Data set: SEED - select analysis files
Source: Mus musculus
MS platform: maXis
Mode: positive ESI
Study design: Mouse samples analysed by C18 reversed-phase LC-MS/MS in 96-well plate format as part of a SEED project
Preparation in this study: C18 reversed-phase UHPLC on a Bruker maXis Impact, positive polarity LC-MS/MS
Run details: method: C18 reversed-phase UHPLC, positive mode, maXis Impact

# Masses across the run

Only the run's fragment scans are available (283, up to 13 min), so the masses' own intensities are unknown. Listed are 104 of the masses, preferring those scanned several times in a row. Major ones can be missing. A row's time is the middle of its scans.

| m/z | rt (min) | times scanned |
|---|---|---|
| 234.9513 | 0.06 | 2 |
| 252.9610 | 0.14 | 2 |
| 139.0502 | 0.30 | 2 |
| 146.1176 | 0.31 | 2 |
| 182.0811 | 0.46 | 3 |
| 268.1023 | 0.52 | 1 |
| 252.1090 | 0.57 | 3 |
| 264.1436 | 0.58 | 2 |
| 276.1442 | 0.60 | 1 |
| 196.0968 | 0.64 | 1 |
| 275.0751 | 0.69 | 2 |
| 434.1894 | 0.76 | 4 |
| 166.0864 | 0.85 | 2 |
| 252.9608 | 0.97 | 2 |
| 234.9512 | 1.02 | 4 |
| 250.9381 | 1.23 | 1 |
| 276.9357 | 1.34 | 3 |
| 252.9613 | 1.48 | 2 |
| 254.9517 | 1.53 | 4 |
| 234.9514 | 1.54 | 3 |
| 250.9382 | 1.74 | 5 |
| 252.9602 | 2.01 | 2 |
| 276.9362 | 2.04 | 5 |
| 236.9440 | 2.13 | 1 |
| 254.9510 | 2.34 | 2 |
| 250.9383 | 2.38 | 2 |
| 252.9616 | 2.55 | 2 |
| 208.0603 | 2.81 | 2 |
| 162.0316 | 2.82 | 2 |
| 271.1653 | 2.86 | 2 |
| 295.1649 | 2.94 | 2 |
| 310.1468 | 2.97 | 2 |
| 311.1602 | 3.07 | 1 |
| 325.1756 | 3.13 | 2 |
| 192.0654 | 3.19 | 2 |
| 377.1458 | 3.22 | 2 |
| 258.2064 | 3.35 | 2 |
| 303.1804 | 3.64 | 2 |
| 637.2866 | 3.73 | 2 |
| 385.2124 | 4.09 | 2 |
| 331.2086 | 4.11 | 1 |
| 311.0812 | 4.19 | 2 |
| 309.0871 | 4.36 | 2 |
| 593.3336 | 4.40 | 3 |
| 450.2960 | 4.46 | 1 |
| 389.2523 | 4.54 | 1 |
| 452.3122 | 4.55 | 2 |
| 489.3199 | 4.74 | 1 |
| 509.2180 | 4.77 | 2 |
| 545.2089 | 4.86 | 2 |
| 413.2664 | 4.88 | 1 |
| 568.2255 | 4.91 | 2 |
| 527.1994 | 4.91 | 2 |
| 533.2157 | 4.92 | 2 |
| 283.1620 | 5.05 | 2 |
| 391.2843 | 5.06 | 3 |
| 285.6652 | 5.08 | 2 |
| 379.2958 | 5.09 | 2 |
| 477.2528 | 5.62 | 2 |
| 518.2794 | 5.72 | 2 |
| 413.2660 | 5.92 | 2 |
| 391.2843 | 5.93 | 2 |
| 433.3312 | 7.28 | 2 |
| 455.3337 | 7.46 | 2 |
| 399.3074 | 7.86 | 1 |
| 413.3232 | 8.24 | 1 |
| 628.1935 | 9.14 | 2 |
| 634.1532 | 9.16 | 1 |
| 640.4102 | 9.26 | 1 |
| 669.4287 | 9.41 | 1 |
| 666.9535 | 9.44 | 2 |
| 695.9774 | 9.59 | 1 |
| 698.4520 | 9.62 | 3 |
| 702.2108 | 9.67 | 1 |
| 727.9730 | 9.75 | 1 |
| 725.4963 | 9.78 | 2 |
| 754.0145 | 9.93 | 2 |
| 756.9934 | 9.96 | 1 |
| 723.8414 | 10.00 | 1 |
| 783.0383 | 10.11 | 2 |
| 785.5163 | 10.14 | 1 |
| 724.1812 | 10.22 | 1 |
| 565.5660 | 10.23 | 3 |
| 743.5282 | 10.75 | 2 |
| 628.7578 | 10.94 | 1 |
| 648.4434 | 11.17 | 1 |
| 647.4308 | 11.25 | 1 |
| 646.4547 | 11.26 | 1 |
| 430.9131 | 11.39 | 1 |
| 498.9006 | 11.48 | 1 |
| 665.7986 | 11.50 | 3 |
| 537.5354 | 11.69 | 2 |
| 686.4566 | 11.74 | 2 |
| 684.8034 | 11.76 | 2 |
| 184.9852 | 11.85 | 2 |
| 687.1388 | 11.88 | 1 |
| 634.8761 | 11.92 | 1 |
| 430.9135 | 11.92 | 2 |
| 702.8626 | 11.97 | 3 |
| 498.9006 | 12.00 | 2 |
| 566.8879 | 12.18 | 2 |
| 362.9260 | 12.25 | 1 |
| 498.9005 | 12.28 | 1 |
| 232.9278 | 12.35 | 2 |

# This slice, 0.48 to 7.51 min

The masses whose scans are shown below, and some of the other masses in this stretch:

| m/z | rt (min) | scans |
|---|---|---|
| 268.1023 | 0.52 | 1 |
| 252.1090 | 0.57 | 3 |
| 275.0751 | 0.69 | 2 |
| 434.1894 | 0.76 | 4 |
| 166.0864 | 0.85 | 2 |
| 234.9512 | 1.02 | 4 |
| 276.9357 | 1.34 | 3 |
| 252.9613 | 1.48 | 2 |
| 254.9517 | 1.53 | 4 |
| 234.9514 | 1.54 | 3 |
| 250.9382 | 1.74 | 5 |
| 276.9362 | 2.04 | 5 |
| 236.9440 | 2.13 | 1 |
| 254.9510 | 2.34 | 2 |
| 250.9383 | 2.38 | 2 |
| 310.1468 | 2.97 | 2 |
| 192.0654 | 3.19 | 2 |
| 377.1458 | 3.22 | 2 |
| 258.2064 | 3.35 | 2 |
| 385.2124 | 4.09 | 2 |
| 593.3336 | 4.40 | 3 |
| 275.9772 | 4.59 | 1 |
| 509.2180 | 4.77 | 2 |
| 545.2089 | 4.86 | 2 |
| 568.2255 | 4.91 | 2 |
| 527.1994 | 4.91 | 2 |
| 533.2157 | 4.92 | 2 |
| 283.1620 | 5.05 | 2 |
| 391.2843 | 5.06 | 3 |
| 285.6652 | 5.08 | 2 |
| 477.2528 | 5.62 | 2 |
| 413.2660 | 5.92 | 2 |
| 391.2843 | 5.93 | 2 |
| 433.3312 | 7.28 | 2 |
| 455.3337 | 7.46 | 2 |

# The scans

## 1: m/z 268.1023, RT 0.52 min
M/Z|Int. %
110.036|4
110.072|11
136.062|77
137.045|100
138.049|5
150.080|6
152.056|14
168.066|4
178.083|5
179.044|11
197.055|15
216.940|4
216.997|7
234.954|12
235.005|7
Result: Tentative composition C10H14N5O4+. A better scan would help confirm this.
Peak formulas, by exact mass:
- 110.072 C5H8N3+
- 136.062 C5H6N5+
- 137.045 C5H5N4O+
- 152.056 C5H6N5O+
- 168.066 C8H10NO3+
- 197.055 C8H9N2O4+ (C2H5N3 lost)

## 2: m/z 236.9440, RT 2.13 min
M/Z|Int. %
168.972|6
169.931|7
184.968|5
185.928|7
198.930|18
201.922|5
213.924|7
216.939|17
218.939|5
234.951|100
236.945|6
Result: Likely inorganic or metal-containing ion.

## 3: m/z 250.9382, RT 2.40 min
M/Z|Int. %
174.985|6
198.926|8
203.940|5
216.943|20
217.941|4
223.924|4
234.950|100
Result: Likely inorganic or metal-containing ion.

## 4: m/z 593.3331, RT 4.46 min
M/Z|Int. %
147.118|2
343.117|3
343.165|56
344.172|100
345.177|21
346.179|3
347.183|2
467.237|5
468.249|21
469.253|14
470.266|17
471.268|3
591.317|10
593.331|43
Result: C33H45N4O6+; most likely C33H44N4O6 as [M+H]+. No structure assigned. Likely class: Tetrapyrroles and derivatives.
Peak formulas, by exact mass:
- 343.165 C19H23N2O4+
- 467.237 C30H31N2O3+
- 468.249 C26H34N3O5+
- 469.253 C30H33N2O3+
- 593.331 precursor
Chance of each structure for C33H44N4O6 [M+H]+:
- 0.12 CCC1=C(C)C(=O)NC1CC1=NC(=Cc2[nH]c(CC3NC(=O)C(CC)C3C)c(C)c2CCC(=O)O)C(CCC(=O)O)=C1C (in silico)
- 0.04 CCC=C(C)C(Cc1[nH]c(C=C2N=C(CC3NC(=O)C(C)=C3CC)C(C)=C2CCC(=O)O)c(CCC(=O)O)c1C)NC=O
- 0.84 not listed

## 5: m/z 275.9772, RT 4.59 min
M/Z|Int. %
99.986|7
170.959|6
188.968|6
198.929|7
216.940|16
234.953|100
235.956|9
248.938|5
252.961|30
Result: Likely inorganic or metal-containing ion.

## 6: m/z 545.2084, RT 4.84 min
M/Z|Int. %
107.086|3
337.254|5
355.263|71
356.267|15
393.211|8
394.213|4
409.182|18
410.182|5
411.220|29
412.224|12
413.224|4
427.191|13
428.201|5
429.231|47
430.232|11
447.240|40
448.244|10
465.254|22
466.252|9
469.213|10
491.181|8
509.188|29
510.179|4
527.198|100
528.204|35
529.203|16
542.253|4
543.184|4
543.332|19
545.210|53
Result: Mass differences fit H2O to 527.198, 2 H2O to 509.188, SO3 to 465.254.

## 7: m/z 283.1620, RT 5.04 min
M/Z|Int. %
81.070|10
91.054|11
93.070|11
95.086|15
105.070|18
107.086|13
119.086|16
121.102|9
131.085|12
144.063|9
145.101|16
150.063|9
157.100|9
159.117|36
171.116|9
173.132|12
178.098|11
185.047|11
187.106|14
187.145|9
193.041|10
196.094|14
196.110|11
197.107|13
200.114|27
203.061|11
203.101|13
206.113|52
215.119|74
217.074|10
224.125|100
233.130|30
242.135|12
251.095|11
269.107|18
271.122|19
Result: Fragments with one fitting formula: 95.086 C7H11+, 81.070 C6H9+.

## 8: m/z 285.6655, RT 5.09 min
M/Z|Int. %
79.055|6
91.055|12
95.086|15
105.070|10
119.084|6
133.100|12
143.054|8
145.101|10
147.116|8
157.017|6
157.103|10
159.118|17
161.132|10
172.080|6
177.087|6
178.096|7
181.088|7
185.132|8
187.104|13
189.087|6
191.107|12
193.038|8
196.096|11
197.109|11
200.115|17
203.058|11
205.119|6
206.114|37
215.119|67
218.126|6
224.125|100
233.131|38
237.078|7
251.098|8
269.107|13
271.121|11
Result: Fragments with one fitting formula: 79.055 C6H7+.

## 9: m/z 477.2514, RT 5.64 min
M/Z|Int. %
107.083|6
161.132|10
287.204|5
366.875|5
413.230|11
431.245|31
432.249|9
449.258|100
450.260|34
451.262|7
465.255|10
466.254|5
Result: Mass differences fit CO to 449.258, CH2O2 to 431.245.

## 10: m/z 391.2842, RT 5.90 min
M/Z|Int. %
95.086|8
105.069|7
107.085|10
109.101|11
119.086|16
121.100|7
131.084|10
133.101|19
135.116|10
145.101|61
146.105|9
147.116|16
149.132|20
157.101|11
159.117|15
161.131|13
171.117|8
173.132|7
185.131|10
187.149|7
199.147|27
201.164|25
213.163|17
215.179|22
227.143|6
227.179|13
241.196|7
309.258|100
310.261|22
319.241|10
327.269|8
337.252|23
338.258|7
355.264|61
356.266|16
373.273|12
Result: [M+H]+, C24H38O4, CC(CCC(=O)O)C1CCC2C3CCC4CC(O)CCC4(C)C3CC(=O)C12C, 12-Ketolithocholic acid [level 2] A positional isomer or stereoisomer could give the same spectrum. Belongs to Steroids and steroid derivatives.
Peak formulas, by exact mass:
- 95.086 C7H11+
- 105.069 C8H9+
- 107.085 C8H11+
- 109.101 C8H13+
- 119.086 C9H11+
- 121.100 C9H13+
- 131.084 C10H11+
- 133.101 C10H13+
- 135.116 C10H15+
- 145.101 C11H13+
- 147.116 C11H15+
- 149.132 C11H17+
- 157.101 C12H13+
- 159.117 C12H15+
- 161.131 C12H17+
- 171.117 C13H15+
- 173.132 C13H17+
- 185.131 C14H17+
- 187.149 C14H19+
- 199.147 C15H19+
- 201.164 C15H21+
- 213.163 C16H21+
- 215.179 C16H23+
- 227.179 C17H23+
- 241.196 C18H25+
- 309.258 C23H33+
- 319.241 C24H31+
- 327.269 C23H35O+ (CH2O2 + H2O lost)
- 337.252 C24H33O+ (3 H2O lost)
- 355.264 C24H35O2+ (2 H2O lost)
- 373.273 C24H37O3+ (H2O lost)

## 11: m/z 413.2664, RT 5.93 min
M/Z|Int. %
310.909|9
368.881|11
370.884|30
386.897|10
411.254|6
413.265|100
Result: Comes out with scan 10, and together they fit one molecule, C24H38O4, as [M+H]+ there and [M+Na]+ here. The ion is then C24H38NaO4+.

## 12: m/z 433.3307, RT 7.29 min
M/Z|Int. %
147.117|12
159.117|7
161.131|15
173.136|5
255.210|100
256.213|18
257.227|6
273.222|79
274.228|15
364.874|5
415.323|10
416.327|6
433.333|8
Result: Tentatively Barbourgenin, CC1C2C(CC3C4CCC5CC(O)CCC5(C)C4CCC32C)OC12CCC(CO)CO2 or a related isomer (C27H44O4, [M+H]+).
Peak formulas, by exact mass:
- 147.117 C11H15+
- 159.117 C12H15+
- 255.210 C19H27+
- 257.227 C19H29+
- 273.222 C19H29O+
- 415.323 C27H43O3+ (H2O lost)
- 433.333 precursor

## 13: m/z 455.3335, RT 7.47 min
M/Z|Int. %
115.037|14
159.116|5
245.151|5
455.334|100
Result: Tentative composition C24H48NaO6+.
Peak formulas, by exact mass:
- 115.037 C3H8NaO3+
- 159.116 C12H15+
- 455.334 precursor

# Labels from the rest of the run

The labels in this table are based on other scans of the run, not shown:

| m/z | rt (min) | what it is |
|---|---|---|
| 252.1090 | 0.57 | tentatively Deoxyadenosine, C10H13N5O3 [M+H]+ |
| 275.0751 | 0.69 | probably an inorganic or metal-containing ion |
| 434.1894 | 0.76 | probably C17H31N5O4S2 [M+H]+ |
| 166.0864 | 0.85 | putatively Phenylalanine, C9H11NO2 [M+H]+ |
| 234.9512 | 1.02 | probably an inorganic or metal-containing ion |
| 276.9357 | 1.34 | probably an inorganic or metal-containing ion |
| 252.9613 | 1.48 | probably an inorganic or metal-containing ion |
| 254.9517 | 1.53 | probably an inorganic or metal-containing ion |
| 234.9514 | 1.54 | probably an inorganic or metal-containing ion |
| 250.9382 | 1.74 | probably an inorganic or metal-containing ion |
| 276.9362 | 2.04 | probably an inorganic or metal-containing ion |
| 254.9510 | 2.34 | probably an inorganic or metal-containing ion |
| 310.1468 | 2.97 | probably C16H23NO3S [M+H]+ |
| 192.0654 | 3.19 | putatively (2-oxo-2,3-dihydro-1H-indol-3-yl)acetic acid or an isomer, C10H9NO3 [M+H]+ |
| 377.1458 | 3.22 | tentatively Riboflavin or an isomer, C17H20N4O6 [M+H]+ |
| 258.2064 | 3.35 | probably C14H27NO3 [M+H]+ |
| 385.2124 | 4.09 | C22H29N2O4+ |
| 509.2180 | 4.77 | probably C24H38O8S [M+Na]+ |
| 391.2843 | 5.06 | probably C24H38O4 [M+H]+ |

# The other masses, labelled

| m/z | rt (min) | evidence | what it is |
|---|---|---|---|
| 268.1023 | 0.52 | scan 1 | tentatively C10H14N5O4+ |
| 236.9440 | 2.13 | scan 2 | probably an inorganic or metal-containing ion |
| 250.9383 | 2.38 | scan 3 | probably an inorganic or metal-containing ion |
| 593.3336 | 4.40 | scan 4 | probably C33H44N4O6 [M+H]+ |
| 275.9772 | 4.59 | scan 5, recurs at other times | probably an inorganic or metal-containing ion (perhaps background, or a peak's tail) |
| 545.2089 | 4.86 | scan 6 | unknown |
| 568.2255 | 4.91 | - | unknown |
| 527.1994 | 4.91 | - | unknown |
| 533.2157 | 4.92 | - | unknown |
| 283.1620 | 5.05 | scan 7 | unknown |
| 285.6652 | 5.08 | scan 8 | unknown |
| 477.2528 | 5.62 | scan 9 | unknown |
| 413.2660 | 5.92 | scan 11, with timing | probably [M+Na]+ of the molecule that gives 391.2843 (putatively 12-Ketolithocholic acid) |
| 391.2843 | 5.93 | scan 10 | putatively 12-Ketolithocholic acid, C24H38O4 [M+H]+ |
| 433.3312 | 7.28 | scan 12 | tentatively Barbourgenin or an isomer, C27H44O4 [M+H]+ |
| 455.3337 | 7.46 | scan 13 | tentatively C24H48NaO6+ |

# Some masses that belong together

- At 5.93 min, 2 masses probably come from one molecule, putatively 12-Ketolithocholic acid (C24H38O4): 391.2843 [M+H]+ and 413.2660 [M+Na]+.